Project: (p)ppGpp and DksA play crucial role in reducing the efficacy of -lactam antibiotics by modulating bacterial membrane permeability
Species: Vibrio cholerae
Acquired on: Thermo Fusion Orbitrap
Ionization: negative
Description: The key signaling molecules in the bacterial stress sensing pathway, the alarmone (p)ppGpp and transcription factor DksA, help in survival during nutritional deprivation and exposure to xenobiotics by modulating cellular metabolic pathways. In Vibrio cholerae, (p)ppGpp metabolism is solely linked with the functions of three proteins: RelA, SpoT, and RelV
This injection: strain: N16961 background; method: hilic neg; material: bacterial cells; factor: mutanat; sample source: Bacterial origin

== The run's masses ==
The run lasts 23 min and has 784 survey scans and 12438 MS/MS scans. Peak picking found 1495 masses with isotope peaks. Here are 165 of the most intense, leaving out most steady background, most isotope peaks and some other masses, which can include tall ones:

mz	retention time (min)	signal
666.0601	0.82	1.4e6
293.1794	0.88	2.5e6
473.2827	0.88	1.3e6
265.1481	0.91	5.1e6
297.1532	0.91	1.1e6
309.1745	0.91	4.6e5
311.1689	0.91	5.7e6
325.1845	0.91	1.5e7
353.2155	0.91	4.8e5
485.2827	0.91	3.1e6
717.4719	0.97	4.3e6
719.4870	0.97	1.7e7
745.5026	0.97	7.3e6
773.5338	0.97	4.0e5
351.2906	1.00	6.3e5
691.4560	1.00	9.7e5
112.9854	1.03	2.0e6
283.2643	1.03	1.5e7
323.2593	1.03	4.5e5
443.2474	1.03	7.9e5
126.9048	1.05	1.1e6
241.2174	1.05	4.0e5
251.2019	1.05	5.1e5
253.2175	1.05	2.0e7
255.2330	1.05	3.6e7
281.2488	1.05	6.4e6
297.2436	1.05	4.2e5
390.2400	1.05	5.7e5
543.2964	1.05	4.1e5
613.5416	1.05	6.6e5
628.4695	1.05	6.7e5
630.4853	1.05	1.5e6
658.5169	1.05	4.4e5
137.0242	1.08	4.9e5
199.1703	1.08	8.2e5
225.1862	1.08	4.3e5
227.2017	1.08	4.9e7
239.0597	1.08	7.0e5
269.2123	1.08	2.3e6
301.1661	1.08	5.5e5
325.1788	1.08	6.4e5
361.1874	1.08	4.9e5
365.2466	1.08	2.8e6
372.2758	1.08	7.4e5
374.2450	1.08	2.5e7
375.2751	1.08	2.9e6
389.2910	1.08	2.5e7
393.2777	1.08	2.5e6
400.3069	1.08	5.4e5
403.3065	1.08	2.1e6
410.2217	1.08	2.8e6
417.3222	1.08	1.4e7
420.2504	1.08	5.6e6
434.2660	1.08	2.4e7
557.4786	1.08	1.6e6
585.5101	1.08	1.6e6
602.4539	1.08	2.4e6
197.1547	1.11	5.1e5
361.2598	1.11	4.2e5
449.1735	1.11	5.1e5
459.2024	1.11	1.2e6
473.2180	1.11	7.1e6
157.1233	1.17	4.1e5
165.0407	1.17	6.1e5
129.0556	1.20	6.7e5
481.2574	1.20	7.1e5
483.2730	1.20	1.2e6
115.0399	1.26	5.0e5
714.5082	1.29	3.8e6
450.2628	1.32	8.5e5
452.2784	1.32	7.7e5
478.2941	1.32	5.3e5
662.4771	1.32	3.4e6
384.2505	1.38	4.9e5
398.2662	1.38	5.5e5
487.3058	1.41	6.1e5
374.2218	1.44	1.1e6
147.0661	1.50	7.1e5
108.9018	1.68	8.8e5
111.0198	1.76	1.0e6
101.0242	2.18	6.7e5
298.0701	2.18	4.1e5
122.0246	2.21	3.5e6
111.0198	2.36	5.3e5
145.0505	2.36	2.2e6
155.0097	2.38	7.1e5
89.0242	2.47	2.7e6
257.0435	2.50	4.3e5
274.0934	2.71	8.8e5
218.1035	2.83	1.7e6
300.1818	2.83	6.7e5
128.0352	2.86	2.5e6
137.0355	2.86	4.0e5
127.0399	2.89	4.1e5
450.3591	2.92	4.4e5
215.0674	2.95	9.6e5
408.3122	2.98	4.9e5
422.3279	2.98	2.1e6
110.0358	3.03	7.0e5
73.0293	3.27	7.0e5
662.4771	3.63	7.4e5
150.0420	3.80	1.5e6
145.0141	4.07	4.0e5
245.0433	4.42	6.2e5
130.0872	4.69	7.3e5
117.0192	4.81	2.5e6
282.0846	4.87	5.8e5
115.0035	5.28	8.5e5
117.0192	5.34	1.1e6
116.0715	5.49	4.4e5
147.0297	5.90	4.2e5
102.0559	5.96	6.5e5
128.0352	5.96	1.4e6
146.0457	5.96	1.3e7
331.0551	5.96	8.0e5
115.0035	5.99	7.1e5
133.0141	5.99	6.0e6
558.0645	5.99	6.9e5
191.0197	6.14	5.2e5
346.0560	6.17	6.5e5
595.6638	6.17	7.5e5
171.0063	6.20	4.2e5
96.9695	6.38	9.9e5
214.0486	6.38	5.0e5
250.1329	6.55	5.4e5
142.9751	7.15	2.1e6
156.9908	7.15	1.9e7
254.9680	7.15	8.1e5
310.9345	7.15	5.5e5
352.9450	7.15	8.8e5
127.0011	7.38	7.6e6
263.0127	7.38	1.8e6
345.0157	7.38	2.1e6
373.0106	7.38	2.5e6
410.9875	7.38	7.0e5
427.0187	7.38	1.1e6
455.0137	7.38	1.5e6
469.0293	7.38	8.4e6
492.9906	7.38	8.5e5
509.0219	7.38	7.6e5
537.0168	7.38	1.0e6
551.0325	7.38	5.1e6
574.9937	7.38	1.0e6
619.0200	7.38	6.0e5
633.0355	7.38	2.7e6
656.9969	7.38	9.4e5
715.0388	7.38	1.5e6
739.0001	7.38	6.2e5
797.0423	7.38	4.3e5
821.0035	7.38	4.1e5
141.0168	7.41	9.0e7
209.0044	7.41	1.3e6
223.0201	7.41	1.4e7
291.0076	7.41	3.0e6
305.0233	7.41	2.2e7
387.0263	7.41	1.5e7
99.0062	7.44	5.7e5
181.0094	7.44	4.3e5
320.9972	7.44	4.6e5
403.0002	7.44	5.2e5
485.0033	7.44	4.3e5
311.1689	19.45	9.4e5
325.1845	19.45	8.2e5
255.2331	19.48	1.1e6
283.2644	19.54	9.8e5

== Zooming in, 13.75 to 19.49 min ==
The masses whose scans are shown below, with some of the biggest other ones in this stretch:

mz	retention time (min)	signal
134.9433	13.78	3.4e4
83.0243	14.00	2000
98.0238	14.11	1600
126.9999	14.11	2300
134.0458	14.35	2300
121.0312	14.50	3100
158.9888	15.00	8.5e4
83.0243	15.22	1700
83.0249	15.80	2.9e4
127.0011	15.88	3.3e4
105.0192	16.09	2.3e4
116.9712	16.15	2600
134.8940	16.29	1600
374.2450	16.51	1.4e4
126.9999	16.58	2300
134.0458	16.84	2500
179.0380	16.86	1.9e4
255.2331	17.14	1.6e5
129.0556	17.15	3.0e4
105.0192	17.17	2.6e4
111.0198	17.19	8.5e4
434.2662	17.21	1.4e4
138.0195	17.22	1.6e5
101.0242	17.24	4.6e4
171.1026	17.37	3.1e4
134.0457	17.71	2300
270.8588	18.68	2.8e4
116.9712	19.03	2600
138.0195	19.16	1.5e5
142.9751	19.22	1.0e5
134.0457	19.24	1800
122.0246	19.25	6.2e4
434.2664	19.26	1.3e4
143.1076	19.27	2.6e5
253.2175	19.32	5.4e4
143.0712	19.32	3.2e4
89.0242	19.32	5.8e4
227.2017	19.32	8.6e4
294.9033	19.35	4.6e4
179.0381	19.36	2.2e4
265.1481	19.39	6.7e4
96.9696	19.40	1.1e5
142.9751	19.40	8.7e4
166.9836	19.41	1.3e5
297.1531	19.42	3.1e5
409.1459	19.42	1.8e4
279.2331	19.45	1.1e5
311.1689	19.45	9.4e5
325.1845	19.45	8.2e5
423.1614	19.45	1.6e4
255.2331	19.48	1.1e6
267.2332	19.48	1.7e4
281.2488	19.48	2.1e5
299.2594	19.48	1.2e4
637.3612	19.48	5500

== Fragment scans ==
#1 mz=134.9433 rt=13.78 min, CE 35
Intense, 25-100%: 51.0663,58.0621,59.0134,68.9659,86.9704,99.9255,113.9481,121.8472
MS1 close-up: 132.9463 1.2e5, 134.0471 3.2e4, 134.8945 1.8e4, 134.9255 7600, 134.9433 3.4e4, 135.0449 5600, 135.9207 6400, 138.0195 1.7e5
Likely inorganic or metal-containing ion. The spectrum may be mixed.

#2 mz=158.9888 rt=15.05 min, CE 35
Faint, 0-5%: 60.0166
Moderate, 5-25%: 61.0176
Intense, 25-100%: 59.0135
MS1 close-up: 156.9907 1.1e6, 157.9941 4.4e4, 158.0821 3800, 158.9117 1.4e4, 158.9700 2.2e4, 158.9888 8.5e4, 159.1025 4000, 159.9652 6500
Formula candidates: C3H8ClO3S- 0.11. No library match.

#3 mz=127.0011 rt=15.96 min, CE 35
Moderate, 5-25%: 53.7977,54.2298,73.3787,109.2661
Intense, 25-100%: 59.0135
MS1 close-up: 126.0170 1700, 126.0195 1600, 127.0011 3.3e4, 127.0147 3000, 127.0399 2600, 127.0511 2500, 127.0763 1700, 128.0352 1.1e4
Ion formula C3H4NaO4-; adduct and structure open. Another ion of the same compound would help confirm this.
Annotated peaks:
59.0135: C2H3O2- loss of CHNaO2

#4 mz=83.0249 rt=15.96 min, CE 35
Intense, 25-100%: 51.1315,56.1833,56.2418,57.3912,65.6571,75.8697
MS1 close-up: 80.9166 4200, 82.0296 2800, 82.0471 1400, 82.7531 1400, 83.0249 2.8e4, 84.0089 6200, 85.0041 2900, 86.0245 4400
Best ion formula, uncertain: C3H3N2O-. This scan alone may not settle the call. Some main peaks are unassigned, so the spectrum may be mixed.

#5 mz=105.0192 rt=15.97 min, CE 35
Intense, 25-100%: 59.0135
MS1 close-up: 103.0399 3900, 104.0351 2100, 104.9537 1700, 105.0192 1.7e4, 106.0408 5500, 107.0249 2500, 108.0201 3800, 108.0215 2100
Ion formula C3H5O4-; adduct and structure open. This scan alone may not settle the call.
Annotated peaks:
59.0135: C2H3O2- loss of CH2O2

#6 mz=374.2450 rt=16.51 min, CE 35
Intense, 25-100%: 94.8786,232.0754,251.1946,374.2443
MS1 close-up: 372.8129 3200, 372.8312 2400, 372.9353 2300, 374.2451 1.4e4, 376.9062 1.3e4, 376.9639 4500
Best ion formula, uncertain: C21H32N3O3-. Another ion of the same compound would help confirm this. Some main peaks are unassigned, so the spectrum may be mixed.

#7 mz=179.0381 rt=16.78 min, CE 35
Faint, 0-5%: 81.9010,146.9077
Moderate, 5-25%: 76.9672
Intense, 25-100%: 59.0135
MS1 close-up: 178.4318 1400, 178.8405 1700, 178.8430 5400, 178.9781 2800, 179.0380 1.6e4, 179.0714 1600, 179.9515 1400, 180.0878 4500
Ion C6H11O4S-, likely [M-H]- of C6H12O4S; structure open. This scan alone may not settle the call.
Annotated peaks:
59.0135: C2H3O2-

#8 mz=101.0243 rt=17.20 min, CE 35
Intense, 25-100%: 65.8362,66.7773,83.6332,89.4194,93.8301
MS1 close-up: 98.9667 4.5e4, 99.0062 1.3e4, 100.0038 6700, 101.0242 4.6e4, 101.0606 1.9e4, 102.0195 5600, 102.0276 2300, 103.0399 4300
Ion formula C4H5O3-; adduct and structure open. This scan alone may not settle the call. Some main peaks are unassigned, so the spectrum may be mixed.

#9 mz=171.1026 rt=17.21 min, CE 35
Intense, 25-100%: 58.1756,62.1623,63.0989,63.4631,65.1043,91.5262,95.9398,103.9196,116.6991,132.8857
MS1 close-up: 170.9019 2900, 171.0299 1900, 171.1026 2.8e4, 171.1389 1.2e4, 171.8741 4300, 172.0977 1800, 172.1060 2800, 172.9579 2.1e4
Best ion formula, uncertain: C9H15O3-. This scan alone may not settle the call. Some main peaks are unassigned, so the spectrum may be mixed.

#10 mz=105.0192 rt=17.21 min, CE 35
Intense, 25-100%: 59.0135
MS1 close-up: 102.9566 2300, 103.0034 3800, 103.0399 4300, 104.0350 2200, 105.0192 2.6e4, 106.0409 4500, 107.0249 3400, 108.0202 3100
Best ion formula, uncertain: C3H5O4-.
Annotated peaks:
59.0135: C2H3O2- loss of CH2O2

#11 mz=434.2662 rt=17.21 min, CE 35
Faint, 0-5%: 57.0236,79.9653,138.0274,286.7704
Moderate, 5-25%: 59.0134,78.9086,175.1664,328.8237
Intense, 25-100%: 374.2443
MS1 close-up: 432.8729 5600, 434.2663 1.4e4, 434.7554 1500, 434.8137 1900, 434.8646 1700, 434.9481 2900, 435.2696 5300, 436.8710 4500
Best ion formula, uncertain: C23H36N3O5-.
Annotated peaks:
59.0134: C2H3O2-
374.2443: C21H32N3O3- loss of C2H4O2

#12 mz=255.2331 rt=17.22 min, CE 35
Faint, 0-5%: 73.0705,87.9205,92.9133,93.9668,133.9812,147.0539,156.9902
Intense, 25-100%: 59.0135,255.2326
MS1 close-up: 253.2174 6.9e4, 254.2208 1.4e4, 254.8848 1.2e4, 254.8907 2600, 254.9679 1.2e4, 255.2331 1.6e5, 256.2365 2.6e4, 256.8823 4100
Ion C16H31O2-, likely [M-H]- of C16H32O2; structure open.
Structure candidates for C16H32O2 [M-H]-, most likely first:
Tetradecyl acetate, CCCCCCCCCCCCCCOC(C)=O (0.13)
something else (0.87)
Annotated peaks:
59.0135: C2H3O2-
255.2326: C16H31O2- (precursor)

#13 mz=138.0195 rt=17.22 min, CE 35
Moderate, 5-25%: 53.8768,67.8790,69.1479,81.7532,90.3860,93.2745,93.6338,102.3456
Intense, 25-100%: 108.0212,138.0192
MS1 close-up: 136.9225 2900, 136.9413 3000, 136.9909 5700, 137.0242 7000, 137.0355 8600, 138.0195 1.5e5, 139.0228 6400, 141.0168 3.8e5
Ion formula C6H4NO3-; adduct and structure open. This scan alone may not settle the call.

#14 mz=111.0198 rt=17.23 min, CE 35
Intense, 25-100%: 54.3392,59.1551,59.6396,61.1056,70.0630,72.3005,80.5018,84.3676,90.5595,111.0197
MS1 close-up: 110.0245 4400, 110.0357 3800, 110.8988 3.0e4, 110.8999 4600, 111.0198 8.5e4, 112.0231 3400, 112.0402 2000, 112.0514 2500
Best ion formula, uncertain: C4H3N2O2-. This scan alone may not settle the call. Some main peaks are unassigned, so the spectrum may be mixed.

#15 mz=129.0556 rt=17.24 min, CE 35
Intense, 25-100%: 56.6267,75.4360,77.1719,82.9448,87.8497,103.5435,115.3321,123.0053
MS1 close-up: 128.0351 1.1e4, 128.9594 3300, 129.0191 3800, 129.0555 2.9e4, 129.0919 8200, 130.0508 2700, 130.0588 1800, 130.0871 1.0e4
Best ion formula, uncertain: C6H9O3-. This scan alone may not settle the call. Some main peaks are unassigned, so the spectrum may be mixed.

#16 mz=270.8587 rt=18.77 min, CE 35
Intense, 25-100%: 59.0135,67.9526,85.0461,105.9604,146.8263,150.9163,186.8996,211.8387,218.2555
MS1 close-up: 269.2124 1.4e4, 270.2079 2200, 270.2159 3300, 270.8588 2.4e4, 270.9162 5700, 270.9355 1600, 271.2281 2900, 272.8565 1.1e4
Likely inorganic or metal-containing ion.

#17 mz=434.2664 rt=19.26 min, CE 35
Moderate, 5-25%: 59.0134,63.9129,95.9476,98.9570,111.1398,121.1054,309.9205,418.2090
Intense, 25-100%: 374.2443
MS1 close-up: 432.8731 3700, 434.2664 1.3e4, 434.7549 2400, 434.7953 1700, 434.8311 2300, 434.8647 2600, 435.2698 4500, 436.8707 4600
Ion C23H36N3O5-, likely [M+CH3COO]- of C21H33N3O3; structure open. This scan alone may not settle the call.
Structure candidates for C21H33N3O3 [M+CH3COO]-, most likely first:
CC(C)(C)C(=O)Nc1cc(NC(=O)C(C)(C)C)cc(NC(=O)C(C)(C)C)c1 (0.35)
N-[3,5-bis(3-methylbutanoylamino)phenyl]-3-methylbutanamide, CC(C)CC(=O)Nc1cc(NC(=O)CC(C)C)cc(NC(=O)CC(C)C)c1 (0.03)
something else (0.62)
Annotated peaks:
59.0134: C2H3O2-
374.2443: C21H32N3O3- loss of C2H4O2

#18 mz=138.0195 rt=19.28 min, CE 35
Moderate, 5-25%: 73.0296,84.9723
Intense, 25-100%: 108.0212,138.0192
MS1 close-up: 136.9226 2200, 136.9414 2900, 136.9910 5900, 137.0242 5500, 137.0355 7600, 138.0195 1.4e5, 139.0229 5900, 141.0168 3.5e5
Ion C6H4NO3-, likely [M-H]- of C6H5NO3; structure open.

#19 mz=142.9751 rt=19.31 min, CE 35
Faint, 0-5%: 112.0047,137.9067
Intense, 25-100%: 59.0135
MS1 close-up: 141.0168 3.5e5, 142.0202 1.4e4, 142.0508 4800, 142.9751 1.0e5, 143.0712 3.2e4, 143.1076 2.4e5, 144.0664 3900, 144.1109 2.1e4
Best ion formula, uncertain: C2H4ClO5-. Another ion of the same compound would help confirm this. The spectrum may be mixed.

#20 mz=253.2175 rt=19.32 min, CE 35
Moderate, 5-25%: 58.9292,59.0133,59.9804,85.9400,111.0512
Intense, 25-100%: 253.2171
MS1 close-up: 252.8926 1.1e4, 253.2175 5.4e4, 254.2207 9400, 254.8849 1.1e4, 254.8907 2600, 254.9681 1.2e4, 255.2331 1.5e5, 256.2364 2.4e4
Best ion formula, uncertain: C16H29O2-.

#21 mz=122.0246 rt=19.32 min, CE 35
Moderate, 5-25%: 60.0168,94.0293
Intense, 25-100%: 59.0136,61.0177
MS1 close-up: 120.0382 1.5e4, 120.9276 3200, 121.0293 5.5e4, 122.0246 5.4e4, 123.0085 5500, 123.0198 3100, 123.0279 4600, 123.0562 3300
Ion C6H4NO2-, likely [M-H]- of C6H5NO2; structure open.

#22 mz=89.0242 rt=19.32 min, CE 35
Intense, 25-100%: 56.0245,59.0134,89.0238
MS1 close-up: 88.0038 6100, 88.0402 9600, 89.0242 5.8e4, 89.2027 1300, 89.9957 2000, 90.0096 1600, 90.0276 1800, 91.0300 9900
Ion formula C3H5O3-; adduct and structure open. Possibly formed in the source.
Annotated peaks:
59.0134: C2H3O2- loss of CH2O
89.0238: C3H5O3- (precursor)

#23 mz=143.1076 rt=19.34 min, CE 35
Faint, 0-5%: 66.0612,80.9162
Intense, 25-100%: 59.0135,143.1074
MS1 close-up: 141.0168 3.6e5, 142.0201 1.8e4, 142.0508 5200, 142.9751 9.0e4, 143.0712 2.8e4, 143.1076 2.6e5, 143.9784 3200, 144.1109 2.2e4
Ion formula C8H15O2-; adduct and structure open.
Annotated peaks:
59.0135: C2H3O2- loss of C6H12
143.1074: C8H15O2- (precursor)

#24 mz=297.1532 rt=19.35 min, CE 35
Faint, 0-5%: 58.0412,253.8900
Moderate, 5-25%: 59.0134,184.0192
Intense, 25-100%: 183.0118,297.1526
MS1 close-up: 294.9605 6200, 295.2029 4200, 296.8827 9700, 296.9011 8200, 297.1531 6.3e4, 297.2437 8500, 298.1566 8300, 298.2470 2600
Ion C16H25O3S-, likely [M-H]- of C16H26O3S; structure open. Likely class: Benzene and substituted derivatives.
Structure candidates for C16H26O3S [M-H]-, most likely first:
4-decan-2-ylbenzenesulfonic acid, CCCCCCCCC(C)c1ccc(S(=O)(=O)O)cc1 (0.09)
4-decan-3-ylbenzenesulfonic acid, CCCCCCCC(CC)c1ccc(S(=O)(=O)O)cc1 (0.06)
something else (0.85)
Annotated peaks:
59.0134: C2H3O2-
183.0118: C8H7O3S-
184.0192: C8H8O3S-•
297.1526: C16H25O3S- (precursor)

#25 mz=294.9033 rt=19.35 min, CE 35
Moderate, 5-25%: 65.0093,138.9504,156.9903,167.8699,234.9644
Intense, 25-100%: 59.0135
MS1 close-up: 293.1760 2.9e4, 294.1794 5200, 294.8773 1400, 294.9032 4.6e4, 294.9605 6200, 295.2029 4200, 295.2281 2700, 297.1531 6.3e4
Probably not a sample metabolite as such: salt cluster ion, C4H6O8ClK2-. This scan alone may not settle the call.

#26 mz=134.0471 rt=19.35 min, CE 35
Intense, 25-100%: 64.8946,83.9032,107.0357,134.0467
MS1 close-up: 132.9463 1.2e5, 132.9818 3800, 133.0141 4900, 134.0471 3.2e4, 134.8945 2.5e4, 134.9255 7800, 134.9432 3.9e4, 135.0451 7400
Ion formula C5H4N5-; adduct and structure open. This scan alone may not settle the call.

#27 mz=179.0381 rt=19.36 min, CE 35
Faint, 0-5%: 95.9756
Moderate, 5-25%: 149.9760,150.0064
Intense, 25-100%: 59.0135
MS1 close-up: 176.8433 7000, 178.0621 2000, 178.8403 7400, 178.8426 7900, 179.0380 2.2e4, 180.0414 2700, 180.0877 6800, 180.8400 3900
Ion C6H11O4S-, likely [M-H]- of C6H12O4S; structure open. This scan alone may not settle the call.
Annotated peaks:
59.0135: C2H3O2-

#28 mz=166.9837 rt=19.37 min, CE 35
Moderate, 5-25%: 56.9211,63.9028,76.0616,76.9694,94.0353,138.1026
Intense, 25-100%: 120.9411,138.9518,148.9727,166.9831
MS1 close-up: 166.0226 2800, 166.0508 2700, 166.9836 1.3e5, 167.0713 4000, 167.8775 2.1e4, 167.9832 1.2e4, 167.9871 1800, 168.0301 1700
Likely inorganic or metal-containing ion.

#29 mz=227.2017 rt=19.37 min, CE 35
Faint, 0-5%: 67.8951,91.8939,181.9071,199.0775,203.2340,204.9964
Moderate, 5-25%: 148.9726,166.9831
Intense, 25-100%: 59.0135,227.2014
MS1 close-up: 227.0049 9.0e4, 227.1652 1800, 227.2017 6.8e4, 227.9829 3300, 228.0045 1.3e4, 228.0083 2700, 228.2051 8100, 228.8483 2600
Ion C14H27O2-, likely [M-H]- of C14H28O2; structure open. Likely class: Fatty Acyls.
Structure candidates for C14H28O2 [M-H]-, most likely first:
Dodecyl acetate, CCCCCCCCCCCCOC(C)=O (0.11)
Myristic acid, CCCCCCCCCCCCCC(=O)O (0.10)
something else (0.79)
Annotated peaks:
59.0135: C2H3O2-
227.2014: C14H27O2- (precursor)

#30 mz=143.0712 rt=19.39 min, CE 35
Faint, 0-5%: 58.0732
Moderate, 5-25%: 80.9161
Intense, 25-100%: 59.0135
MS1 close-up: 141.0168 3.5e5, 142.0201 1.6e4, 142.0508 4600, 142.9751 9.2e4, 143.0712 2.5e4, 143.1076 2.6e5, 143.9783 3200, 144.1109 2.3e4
Ion C7H11O3-, likely [M-H]- of C7H12O3; structure open. The spectrum may be mixed.
Annotated peaks:
59.0135: C2H3O2- loss of C5H8O

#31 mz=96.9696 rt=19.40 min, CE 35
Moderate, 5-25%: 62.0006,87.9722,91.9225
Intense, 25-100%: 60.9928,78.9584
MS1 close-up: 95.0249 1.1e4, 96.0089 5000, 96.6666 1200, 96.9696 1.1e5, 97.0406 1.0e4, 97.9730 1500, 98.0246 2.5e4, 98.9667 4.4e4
Best ion formula, uncertain: CH2ClO3-. This scan alone may not settle the call.
Annotated peaks:
60.9928: CHO3- loss of HCl
78.9584: CClO2- loss of H2O

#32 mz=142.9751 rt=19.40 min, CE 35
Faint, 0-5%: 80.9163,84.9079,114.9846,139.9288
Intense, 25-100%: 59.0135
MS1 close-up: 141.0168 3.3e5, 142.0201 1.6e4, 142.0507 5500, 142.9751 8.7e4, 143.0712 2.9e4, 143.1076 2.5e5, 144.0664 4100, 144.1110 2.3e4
Best ion formula, uncertain: C2H4ClO5-. Another ion of the same compound would help confirm this. The spectrum may be mixed.

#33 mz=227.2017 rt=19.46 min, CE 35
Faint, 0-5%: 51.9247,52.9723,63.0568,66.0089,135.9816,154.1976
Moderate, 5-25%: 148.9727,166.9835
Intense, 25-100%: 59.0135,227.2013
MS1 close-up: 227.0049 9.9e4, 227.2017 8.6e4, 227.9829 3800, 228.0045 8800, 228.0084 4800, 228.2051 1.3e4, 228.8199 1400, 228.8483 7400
Ion C14H27O2-, likely [M-H]- of C14H28O2; structure open. Likely class: Fatty Acyls.
Structure candidates for C14H28O2 [M-H]-, most likely first:
Dodecyl acetate, CCCCCCCCCCCCOC(C)=O (0.11)
Myristic acid, CCCCCCCCCCCCCC(=O)O (0.10)
something else (0.79)
Annotated peaks:
59.0135: C2H3O2-
227.2013: C14H27O2- (precursor)

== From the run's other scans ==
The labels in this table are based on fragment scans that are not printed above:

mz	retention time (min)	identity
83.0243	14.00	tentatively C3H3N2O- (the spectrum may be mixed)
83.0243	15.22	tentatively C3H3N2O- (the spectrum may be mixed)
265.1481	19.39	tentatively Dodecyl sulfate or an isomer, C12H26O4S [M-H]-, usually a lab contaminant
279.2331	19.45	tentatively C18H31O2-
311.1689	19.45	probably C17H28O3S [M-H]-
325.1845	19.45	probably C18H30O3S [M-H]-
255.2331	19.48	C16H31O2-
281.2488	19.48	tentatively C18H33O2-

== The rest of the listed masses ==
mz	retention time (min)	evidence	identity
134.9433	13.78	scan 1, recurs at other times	probably an inorganic or metal-containing ion (perhaps background, or a peak's tail)
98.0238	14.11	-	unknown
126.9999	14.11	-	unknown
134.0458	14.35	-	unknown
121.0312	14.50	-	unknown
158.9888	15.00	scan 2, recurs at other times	unknown (perhaps background, or a peak's tail)
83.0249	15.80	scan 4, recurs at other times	tentatively C3H3N2O- (the spectrum may be mixed) (perhaps background, or a peak's tail)
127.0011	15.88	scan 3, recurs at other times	probably C3H4NaO4- (perhaps background, or a peak's tail)
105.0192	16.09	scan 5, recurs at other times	probably C3H5O4- (perhaps background, or a peak's tail)
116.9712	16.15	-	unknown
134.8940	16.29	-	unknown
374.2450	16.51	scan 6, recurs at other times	tentatively C21H32N3O3- (the spectrum may be mixed) (perhaps background, or a peak's tail)
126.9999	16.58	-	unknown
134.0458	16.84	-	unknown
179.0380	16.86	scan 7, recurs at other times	probably C6H12O4S [M-H]- (perhaps background, or a peak's tail)
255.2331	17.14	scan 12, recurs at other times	probably C16H32O2 [M-H]- (perhaps background, or a peak's tail)
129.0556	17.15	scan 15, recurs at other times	tentatively C6H9O3- (the spectrum may be mixed) (perhaps background, or a peak's tail)
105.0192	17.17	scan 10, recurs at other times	tentatively C3H5O4- (perhaps background, or a peak's tail)
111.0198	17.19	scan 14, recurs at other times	tentatively C4H3N2O2- (the spectrum may be mixed) (perhaps background, or a peak's tail)
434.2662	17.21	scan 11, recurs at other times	tentatively C23H36N3O5- (perhaps background, or a peak's tail)
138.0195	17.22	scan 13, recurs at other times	probably C6H4NO3- (perhaps background, or a peak's tail)
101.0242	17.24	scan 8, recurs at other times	probably C4H5O3- (the spectrum may be mixed) (perhaps background, or a peak's tail)
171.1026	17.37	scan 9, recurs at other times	tentatively C9H15O3- (the spectrum may be mixed) (perhaps background, or a peak's tail)
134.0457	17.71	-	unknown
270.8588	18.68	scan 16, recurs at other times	probably an inorganic or metal-containing ion (perhaps background, or a peak's tail)
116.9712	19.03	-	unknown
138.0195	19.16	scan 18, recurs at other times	probably C6H5NO3 [M-H]- (perhaps background, or a peak's tail)
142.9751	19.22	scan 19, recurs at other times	tentatively C2H4ClO5- (the spectrum may be mixed) (perhaps background, or a peak's tail)
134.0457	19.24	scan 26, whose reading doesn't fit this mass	unknown
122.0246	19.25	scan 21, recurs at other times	probably C6H5NO2 [M-H]- (perhaps background, or a peak's tail)
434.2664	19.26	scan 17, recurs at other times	probably C21H33N3O3 [M+CH3COO]- (perhaps background, or a peak's tail)
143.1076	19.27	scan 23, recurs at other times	C8H15O2- (perhaps background, or a peak's tail)
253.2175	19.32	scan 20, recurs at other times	tentatively C16H29O2- (perhaps background, or a peak's tail)
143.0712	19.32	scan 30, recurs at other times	probably C7H12O3 [M-H]- (the spectrum may be mixed) (perhaps background, or a peak's tail)
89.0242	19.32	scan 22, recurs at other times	probably C3H5O3- (perhaps background, or a peak's tail)
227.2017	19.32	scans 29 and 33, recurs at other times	probably C14H28O2 [M-H]- (perhaps background, or a peak's tail)
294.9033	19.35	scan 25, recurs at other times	probably a salt cluster ion (perhaps background, or a peak's tail)
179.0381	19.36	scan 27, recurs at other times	probably C6H12O4S [M-H]- (perhaps background, or a peak's tail)
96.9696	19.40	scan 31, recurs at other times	tentatively CH2ClO3- (perhaps background, or a peak's tail)
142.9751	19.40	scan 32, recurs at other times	tentatively C2H4ClO5- (the spectrum may be mixed) (perhaps background, or a peak's tail)
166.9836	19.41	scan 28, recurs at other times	probably an inorganic or metal-containing ion (perhaps background, or a peak's tail)
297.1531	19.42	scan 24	probably C16H26O3S [M-H]-
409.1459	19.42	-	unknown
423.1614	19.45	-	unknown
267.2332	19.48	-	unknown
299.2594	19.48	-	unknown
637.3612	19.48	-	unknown